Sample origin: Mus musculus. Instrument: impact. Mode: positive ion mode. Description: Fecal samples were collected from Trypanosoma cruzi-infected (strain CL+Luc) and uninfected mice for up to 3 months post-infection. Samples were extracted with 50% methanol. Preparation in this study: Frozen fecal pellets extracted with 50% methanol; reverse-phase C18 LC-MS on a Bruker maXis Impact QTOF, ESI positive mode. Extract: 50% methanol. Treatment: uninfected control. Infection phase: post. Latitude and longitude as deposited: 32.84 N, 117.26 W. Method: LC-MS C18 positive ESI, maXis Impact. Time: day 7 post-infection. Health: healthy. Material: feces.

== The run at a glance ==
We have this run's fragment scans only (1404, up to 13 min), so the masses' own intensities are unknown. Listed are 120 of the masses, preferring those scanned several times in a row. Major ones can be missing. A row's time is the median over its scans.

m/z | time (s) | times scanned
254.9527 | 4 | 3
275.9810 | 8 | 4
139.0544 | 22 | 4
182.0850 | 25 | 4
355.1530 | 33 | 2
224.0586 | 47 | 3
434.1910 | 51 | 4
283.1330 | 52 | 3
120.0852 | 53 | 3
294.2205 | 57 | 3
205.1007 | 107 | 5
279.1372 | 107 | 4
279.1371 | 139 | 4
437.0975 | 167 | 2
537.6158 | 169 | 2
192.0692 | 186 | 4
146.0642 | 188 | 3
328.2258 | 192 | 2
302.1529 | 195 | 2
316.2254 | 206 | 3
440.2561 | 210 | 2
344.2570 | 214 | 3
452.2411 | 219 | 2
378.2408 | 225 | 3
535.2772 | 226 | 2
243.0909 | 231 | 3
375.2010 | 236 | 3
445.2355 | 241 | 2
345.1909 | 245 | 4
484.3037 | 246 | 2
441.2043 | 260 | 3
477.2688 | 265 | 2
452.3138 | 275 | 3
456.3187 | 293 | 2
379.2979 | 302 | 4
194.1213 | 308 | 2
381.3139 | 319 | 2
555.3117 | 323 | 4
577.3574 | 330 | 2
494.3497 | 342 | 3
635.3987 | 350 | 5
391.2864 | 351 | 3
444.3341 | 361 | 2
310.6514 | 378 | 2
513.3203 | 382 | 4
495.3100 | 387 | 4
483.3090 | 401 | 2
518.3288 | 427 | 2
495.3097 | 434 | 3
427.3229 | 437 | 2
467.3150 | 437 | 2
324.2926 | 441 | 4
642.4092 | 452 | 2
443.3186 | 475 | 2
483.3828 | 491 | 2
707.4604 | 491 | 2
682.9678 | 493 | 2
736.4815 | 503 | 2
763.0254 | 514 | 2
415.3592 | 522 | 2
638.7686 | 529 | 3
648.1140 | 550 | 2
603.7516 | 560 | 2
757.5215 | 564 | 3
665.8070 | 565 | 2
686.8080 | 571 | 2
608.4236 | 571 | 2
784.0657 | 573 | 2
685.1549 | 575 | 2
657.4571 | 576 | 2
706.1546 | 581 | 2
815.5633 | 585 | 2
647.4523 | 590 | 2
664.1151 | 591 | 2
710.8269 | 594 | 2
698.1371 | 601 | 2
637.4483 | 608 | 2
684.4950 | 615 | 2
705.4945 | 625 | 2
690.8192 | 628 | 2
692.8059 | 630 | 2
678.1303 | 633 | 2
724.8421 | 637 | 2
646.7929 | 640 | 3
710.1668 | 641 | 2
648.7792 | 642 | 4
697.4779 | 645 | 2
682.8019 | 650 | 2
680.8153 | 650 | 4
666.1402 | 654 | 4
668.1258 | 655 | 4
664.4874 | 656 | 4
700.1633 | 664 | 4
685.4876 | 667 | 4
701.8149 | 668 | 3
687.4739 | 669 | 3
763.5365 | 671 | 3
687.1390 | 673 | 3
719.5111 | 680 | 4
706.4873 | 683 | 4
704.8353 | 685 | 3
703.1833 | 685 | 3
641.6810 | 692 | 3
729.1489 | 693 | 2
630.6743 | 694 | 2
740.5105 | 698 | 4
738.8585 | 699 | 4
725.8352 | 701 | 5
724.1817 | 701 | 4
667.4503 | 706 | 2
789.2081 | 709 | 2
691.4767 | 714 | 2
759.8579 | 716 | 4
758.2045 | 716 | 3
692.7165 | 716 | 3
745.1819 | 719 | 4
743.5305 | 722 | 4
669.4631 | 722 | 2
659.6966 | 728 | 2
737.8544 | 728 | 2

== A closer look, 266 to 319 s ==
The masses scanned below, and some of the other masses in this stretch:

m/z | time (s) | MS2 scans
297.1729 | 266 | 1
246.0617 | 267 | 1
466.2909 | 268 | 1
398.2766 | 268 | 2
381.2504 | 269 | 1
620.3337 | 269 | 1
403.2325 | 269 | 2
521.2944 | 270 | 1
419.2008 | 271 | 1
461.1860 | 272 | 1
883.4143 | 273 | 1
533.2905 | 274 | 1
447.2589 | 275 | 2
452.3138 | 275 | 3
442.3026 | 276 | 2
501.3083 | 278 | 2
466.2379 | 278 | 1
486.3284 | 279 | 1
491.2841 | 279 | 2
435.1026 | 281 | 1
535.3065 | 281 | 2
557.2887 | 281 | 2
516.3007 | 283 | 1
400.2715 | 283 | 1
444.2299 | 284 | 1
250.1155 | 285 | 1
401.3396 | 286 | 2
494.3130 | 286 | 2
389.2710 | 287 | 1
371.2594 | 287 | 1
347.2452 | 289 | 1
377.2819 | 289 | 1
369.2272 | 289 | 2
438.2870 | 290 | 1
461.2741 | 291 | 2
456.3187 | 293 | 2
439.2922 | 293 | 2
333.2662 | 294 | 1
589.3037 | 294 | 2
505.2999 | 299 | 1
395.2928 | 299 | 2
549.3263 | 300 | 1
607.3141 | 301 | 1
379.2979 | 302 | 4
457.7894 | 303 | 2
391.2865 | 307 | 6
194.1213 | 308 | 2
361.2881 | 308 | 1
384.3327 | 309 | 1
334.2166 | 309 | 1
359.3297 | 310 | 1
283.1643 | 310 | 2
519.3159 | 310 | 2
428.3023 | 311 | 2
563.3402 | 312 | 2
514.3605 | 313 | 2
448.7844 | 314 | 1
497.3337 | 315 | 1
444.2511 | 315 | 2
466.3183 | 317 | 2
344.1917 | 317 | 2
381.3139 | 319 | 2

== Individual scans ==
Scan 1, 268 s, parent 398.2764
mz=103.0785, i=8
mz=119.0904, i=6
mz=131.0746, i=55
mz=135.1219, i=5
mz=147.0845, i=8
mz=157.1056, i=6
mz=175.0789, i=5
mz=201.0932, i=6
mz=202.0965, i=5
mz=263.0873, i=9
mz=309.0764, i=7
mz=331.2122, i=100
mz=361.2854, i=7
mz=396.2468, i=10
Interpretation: Tentative composition C18H40NO8+. Another ion of the same compound would help confirm this.
Annotated peaks: 201.0932 C13H13O2+ | 331.2122 C17H31O6+

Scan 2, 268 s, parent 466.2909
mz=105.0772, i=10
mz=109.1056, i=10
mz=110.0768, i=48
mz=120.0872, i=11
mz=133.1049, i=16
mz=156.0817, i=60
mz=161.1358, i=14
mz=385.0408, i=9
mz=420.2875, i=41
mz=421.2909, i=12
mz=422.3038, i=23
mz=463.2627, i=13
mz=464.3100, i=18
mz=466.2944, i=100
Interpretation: Neutral losses: CO2 to 422.3038, CH2O2 to 420.2875.

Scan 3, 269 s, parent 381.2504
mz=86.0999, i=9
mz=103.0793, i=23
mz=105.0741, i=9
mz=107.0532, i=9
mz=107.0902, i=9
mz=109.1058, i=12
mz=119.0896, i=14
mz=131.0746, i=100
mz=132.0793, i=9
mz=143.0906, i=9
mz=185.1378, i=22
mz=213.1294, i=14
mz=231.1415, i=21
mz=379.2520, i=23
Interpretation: Tentative composition C18H37O8+. Another ion of the same compound would help confirm this. Some main peaks are unassigned, so the spectrum may be mixed.

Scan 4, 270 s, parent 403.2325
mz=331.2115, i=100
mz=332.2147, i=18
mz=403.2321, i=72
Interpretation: Ion C18H36NaO8+, likely [M+Na]+ of C18H36O8; structure open.

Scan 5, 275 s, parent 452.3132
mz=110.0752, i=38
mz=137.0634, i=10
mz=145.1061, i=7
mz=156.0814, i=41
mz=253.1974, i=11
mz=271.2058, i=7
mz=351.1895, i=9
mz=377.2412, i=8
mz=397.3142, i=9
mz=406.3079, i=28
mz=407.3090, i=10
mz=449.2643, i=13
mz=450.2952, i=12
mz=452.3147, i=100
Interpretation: Tentative composition C24H42N3O5+.

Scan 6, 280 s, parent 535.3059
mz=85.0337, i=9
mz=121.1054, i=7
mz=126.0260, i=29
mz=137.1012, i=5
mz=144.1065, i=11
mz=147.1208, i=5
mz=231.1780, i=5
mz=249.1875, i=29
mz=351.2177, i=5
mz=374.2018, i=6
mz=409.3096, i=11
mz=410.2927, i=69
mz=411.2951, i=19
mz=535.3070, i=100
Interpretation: Tentative composition C25H47N2O8S+.
Ranked candidates for C25H46N2O8S [M+H]+: C[N+](C)(C)CC(CC(=O)[O-])OC(=O)CCCCCCCC=CCCCCCC(=O)NCCS(=O)(=O)O (in silico) 22% | none of these 78%
Annotated peaks: 126.0260 C5H6N2S+• | 147.1208 C8H19S+ | 231.1780 C13H27OS+ | 249.1875 C16H25O2+ | 351.2177 C20H31O5+ | 374.2018 C18H32NO5S+ | 410.2927 C23H40NO5+ | 535.3070 C25H47N2O8S+ precursor

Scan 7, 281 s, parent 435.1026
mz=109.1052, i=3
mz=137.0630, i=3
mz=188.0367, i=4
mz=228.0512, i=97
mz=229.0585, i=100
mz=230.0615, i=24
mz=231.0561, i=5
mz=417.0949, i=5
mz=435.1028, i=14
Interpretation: Ranked ion formulas (unconfirmed): C15H23N4O7S2+ 0.21.

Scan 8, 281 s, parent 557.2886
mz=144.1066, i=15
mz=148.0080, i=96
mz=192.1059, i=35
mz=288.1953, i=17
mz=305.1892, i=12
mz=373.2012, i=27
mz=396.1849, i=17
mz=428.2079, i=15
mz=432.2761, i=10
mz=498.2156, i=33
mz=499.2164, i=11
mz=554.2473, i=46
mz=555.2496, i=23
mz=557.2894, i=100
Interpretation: Ion C25H46N2NaO8S+, likely [M+Na]+ of C25H46N2O8S; structure open. Another ion of the same compound would help confirm this.
Annotated peaks: 148.0080 C4H6NO3S+ | 192.1059 C8H18NO2S+ | 288.1953 C16H27NNaO2+ | 396.1849 C18H31NNaO5S+ | 498.2156 C22H37NNaO8S+ | 557.2894 C25H46N2NaO8S+ precursor

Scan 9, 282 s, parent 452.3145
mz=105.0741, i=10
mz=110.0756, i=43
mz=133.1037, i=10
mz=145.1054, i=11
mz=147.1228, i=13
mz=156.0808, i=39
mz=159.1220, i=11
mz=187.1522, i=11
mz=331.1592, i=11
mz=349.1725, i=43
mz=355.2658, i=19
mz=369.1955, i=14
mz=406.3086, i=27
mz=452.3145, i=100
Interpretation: Tentative composition C24H42N3O5+. A better scan would help confirm this.

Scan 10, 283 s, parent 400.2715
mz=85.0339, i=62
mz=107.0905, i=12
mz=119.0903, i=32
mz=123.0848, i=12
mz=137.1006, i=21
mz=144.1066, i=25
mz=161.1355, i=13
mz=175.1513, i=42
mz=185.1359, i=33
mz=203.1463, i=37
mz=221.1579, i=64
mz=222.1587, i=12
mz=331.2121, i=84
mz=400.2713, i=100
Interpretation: Composition C21H38NO6+; not identified further. Some main peaks are unassigned, so the spectrum may be mixed.

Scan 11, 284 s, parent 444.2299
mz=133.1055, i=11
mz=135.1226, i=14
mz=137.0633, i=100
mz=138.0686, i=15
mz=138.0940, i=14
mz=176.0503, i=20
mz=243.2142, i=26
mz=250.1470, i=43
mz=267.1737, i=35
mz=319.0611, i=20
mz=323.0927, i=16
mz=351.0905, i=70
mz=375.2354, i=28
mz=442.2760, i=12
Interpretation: No confident match or formula.

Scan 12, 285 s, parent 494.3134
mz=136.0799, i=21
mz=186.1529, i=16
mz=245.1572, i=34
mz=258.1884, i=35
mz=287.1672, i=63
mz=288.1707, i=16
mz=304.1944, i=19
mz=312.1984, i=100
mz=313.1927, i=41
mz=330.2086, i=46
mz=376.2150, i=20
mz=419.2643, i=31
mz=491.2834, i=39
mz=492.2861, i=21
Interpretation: Tentative composition C27H44NO7+. This spectrum alone may not be enough to confirm it.

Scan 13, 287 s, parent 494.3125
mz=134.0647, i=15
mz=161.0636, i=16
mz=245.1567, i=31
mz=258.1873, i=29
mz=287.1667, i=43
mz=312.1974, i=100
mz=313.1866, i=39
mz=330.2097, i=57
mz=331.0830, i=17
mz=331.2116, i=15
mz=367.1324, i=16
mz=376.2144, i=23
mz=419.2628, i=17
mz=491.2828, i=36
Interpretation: Tentative composition C27H44NO7+. This spectrum alone may not be enough to confirm it.
Annotated peaks: 245.1567 C16H21O2+ | 258.1873 C17H24NO+ | 287.1667 C18H23O3+ | 312.1974 C17H28O5+• | 330.2097 C20H28NO3+ | 376.2144 C21H30NO5+

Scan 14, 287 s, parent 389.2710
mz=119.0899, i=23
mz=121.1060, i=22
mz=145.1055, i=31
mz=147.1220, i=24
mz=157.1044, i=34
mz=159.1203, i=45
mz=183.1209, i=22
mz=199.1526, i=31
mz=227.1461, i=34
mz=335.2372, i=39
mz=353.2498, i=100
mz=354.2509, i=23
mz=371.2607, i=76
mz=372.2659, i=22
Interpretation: Composition C24H37O4+; not identified further. A better scan would help confirm this. Some main peaks are unassigned, so the spectrum may be mixed.

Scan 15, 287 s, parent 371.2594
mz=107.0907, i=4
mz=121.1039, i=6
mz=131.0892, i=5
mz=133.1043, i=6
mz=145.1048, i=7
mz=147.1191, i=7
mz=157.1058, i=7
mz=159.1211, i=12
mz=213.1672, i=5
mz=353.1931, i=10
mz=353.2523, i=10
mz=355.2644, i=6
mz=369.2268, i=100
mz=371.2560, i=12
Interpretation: Composition C24H35O3+; not identified further. A better scan would help confirm this. Some main peaks are unassigned, so the spectrum may be mixed.

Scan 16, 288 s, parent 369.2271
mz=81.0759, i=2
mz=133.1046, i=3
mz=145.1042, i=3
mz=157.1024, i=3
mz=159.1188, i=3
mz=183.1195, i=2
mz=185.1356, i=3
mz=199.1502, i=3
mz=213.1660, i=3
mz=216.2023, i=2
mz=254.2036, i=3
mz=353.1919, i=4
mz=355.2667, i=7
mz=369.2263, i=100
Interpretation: Composition C18H34NaO6+; not identified further. Another ion of the same compound would help confirm this.

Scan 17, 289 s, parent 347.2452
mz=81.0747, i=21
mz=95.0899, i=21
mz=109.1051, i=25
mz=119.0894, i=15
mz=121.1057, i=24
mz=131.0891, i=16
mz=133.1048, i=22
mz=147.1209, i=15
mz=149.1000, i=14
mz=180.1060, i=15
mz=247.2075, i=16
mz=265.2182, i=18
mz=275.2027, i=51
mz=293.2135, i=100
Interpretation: Composition C18H35O6+; not identified further. A better scan would help confirm this. Some main peaks are unassigned, so the spectrum may be mixed.

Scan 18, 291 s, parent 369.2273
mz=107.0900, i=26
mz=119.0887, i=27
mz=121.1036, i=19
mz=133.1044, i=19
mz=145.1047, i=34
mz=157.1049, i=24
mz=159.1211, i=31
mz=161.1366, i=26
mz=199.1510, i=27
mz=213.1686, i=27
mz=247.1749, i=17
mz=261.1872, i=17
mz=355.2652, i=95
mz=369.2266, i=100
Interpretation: Composition C18H34NaO6+; not identified further. Another ion of the same compound would help confirm this. Some main peaks are unassigned, so the spectrum may be mixed.

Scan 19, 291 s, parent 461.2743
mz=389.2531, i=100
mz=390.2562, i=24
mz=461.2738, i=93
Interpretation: Ion C21H42NaO9+, likely [M+Na]+ of C21H42O9; structure open.
Ranked candidates for C21H42O9 [M+Na]+: CC(O)COC(C)COC(C)COC(C)COC(C)COC(C)COCCC(=O)O 24% | CC(O)COC(C)COC(C)COC(C)COC(C)COC(C)COC(C)C(=O)O (in silico) 11% | none of these 65%

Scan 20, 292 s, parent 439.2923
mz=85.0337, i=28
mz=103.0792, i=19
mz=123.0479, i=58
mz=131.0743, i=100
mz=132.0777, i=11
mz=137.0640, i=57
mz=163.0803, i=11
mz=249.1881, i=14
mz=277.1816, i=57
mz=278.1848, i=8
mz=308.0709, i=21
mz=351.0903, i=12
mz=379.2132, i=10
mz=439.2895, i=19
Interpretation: Comes out with scan 19, and the two masses fit one molecule, C21H42O9, as [M+Na]+ there and [M+H]+ here. That would make the ion C21H43O9+.

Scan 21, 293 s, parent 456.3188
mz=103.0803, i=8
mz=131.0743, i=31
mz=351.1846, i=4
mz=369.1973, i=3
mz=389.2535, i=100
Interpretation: Elutes with scan 19, and the two masses fit one molecule, C21H42O9, as [M+Na]+ there and [M+NH4]+ here. That would make the ion C21H46NO9+.

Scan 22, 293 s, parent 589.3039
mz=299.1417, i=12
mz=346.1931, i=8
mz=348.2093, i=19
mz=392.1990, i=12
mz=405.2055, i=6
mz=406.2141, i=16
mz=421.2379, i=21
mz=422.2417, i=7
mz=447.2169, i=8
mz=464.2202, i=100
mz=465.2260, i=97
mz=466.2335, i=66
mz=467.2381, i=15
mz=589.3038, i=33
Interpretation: Ion C33H41N4O6+, likely [M+H]+ of C33H40N4O6; structure open. Class: Tetrapyrroles and derivatives.
Ranked candidates for C33H40N4O6 [M+H]+: CC=C1C(=CC2=NC(=Cc3[nH]c(CC4NC(=O)C(CC)=C4C)c(C)c3CCC(=O)O)C(CCC(=O)O)=C2C)NC(=O)C1C (in silico) 13% | none of these 87%
Annotated peaks: 299.1417 C17H19N2O3+ | 346.1931 C22H24N3O+ | 348.2093 C22H26N3O+ | 392.1990 C23H26N3O3+ | 406.2141 C24H28N3O3+ | 447.2169 C28H31O5+ | 464.2202 C26H30N3O5+ | 465.2260 C26H31N3O5+• | 466.2335 C26H32N3O5+ | 589.3038 C33H41N4O6+ precursor

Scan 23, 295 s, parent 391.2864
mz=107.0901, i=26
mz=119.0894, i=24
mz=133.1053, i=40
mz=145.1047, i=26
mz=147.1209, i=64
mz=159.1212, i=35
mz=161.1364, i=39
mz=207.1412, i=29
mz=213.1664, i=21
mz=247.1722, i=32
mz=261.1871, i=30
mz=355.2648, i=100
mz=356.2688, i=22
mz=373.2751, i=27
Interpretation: Composition C24H39O4+; not identified further. A better scan would help confirm this. Some main peaks are unassigned, so the spectrum may be mixed.

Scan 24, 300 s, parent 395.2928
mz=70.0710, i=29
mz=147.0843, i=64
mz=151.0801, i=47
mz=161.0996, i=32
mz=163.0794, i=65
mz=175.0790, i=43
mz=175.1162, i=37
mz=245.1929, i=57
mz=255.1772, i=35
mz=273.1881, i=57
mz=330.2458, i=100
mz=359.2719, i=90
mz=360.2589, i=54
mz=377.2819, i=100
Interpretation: Neutral losses: H2O to 377.2819, 2 H2O to 359.2719.

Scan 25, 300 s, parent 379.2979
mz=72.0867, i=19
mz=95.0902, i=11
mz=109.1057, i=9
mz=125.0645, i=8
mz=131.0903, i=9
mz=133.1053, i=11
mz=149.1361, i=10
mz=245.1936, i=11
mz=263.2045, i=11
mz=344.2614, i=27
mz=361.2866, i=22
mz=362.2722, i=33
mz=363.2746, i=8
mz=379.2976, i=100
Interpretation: Tentative composition C22H39N2O3+.

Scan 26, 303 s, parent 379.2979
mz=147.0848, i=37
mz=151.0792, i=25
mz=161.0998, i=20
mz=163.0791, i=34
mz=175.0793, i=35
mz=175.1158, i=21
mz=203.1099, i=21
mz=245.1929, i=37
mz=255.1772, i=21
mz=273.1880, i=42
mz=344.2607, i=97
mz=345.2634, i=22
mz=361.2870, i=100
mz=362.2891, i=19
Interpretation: Tentative composition C22H39N2O3+. A better scan would help confirm this. Some main peaks are unassigned, so the spectrum may be mixed.

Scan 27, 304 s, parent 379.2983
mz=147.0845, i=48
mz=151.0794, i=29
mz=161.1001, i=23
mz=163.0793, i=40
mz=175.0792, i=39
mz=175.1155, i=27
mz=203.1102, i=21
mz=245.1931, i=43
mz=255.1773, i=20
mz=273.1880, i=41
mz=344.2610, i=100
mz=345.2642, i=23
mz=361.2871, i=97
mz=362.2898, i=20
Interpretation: Tentative composition C22H39N2O3+. A better scan would help confirm this. Some main peaks are unassigned, so the spectrum may be mixed.

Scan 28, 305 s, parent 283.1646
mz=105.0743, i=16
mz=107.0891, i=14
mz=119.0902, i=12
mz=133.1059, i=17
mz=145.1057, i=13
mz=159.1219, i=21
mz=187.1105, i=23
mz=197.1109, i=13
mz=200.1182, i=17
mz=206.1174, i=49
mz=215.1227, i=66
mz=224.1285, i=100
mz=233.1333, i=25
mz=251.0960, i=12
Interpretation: Unassigned.

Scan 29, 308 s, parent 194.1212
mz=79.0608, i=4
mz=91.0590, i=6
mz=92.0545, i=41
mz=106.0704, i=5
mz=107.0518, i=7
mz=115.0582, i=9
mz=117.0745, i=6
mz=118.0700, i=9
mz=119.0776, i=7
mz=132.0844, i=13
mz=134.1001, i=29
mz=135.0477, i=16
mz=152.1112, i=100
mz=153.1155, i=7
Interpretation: Neutral losses: C2H2O to 152.1112, C3H9N to 135.0477, C2H4O2 to 134.1001.

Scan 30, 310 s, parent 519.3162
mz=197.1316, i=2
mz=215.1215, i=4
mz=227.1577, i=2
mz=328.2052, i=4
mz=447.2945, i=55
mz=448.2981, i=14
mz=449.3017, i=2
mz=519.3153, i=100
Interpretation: Ion C24H48NaO10+, likely [M+Na]+ of C24H48O10; structure open. Another ion of the same compound would help confirm this.
Annotated peaks: 447.2945 C21H44NaO8+

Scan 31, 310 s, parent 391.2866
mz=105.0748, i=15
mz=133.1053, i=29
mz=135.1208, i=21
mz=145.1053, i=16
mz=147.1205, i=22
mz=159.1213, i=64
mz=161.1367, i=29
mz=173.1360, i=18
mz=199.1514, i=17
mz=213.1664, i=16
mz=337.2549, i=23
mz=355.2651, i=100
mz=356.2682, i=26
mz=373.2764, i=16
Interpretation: Composition C24H39O4+; not identified further. A better scan would help confirm this. Some main peaks are unassigned, so the spectrum may be mixed.

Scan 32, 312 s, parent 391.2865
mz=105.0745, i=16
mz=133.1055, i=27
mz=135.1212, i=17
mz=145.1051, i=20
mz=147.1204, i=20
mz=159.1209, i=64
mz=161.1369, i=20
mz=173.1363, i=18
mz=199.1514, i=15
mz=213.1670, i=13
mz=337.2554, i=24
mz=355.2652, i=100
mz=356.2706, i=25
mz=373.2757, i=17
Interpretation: Composition C24H39O4+; not identified further. A better scan would help confirm this. Some main peaks are unassigned, so the spectrum may be mixed.

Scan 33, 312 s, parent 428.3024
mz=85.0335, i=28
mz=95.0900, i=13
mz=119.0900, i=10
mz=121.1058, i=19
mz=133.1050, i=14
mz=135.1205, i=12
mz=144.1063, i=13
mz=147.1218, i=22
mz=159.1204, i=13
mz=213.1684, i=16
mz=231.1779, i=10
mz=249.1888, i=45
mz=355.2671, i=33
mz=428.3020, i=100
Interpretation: Tentative composition C23H42NO6+. A better scan would help confirm this. Some main peaks are unassigned, so the spectrum may be mixed.

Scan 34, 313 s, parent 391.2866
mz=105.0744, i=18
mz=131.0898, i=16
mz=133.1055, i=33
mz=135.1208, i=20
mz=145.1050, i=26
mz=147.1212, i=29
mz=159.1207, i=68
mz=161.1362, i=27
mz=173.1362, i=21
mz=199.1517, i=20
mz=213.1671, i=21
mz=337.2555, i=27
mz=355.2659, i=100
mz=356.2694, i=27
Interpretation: Composition C24H39O4+; not identified further. A better scan would help confirm this. Some main peaks are unassigned, so the spectrum may be mixed.

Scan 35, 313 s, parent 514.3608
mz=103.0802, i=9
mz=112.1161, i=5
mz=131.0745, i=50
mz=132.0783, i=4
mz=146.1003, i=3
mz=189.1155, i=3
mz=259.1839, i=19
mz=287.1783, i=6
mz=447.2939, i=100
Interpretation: Elutes with scan 30, and together they fit one molecule, C24H48O10, as [M+Na]+ there and [M+NH4]+ here. So this ion is probably C24H52NO10+.

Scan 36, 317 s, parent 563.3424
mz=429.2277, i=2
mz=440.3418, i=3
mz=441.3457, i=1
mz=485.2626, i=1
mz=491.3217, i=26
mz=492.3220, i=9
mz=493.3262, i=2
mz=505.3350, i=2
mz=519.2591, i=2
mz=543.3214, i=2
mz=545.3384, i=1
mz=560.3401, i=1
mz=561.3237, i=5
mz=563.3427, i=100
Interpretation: Tentative composition C27H51N2O8S+. A better scan would help confirm this.

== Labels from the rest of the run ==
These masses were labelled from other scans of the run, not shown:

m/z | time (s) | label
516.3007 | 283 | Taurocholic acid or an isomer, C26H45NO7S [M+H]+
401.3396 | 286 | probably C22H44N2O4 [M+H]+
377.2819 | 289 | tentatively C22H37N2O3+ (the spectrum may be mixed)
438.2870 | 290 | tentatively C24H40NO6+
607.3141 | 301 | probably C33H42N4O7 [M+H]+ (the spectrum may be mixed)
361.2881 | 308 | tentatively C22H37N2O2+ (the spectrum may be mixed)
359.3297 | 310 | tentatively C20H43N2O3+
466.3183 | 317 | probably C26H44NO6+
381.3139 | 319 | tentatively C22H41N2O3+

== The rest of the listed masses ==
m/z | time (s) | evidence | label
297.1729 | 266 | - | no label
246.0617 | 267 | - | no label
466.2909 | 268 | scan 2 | no label
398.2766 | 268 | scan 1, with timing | probably [M+NH4]+ of the molecule that gives 403.2325 (C18H36O8)
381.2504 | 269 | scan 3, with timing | probably [M+H]+ of the molecule that gives 403.2325 (C18H36O8)
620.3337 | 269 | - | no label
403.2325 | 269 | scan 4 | probably C18H36O8 [M+Na]+
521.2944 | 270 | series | probably a PEG-type polymer or detergent, one of a series with steps of C2H4O
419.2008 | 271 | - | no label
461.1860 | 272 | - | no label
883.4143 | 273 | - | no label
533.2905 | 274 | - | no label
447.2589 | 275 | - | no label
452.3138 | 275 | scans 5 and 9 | tentatively C24H42N3O5+
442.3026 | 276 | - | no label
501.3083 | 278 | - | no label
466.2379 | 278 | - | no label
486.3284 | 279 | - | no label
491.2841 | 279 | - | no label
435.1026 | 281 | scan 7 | no label
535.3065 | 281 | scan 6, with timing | probably [M+H]+ of the molecule that gives 557.2887 (C25H46N2O8S)
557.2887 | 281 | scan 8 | probably C25H46N2O8S [M+Na]+
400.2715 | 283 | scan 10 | probably C21H38NO6+ (the spectrum may be mixed)
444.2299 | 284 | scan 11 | no label
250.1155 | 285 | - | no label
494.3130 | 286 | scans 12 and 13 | tentatively C27H44NO7+
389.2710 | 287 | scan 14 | probably C24H37O4+ (the spectrum may be mixed)
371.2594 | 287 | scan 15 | probably C24H35O3+ (the spectrum may be mixed)
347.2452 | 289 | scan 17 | probably C18H35O6+ (the spectrum may be mixed)
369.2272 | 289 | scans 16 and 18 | probably C18H34NaO6+
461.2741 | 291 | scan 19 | probably C21H42O9 [M+Na]+
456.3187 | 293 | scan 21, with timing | probably [M+NH4]+ of the molecule that gives 461.2741 (C21H42O9)
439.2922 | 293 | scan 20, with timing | probably [M+H]+ of the molecule that gives 461.2741 (C21H42O9)
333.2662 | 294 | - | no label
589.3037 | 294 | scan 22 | probably C33H40N4O6 [M+H]+
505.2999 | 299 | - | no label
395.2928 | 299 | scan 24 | no label
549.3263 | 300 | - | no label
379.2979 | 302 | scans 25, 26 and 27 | tentatively C22H39N2O3+
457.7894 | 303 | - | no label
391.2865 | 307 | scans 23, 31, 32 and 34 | probably C24H39O4+ (the spectrum may be mixed)
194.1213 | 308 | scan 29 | no label
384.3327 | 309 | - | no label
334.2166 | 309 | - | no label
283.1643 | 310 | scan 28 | no label
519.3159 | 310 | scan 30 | probably C24H48O10 [M+Na]+
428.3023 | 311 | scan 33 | tentatively C23H42NO6+ (the spectrum may be mixed)
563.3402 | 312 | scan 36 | tentatively C27H51N2O8S+
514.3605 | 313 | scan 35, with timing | probably [M+NH4]+ of the molecule that gives 519.3159 (C24H48O10)
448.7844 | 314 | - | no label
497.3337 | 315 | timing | probably [M+H]+ of the molecule that gives 519.3159 (C24H48O10)
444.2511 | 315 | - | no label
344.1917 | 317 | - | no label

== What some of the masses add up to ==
- At 269 s, 3 masses probably come from one molecule, C18H36O8: 403.2325 [M+Na]+, 381.2504 [M+H]+ and 398.2766 [M+NH4]+.
- At 281 s, 2 masses probably come from one molecule, C25H46N2O8S: 557.2887 [M+Na]+ and 535.3065 [M+H]+.
- At 291 s, 3 masses probably come from one molecule, C21H42O9: 461.2741 [M+Na]+, 439.2922 [M+H]+ and 456.3187 [M+NH4]+.
- At 310 s, 3 masses probably come from one molecule, C24H48O10: 519.3159 [M+Na]+, 497.3337 [M+H]+ and 514.3605 [M+NH4]+.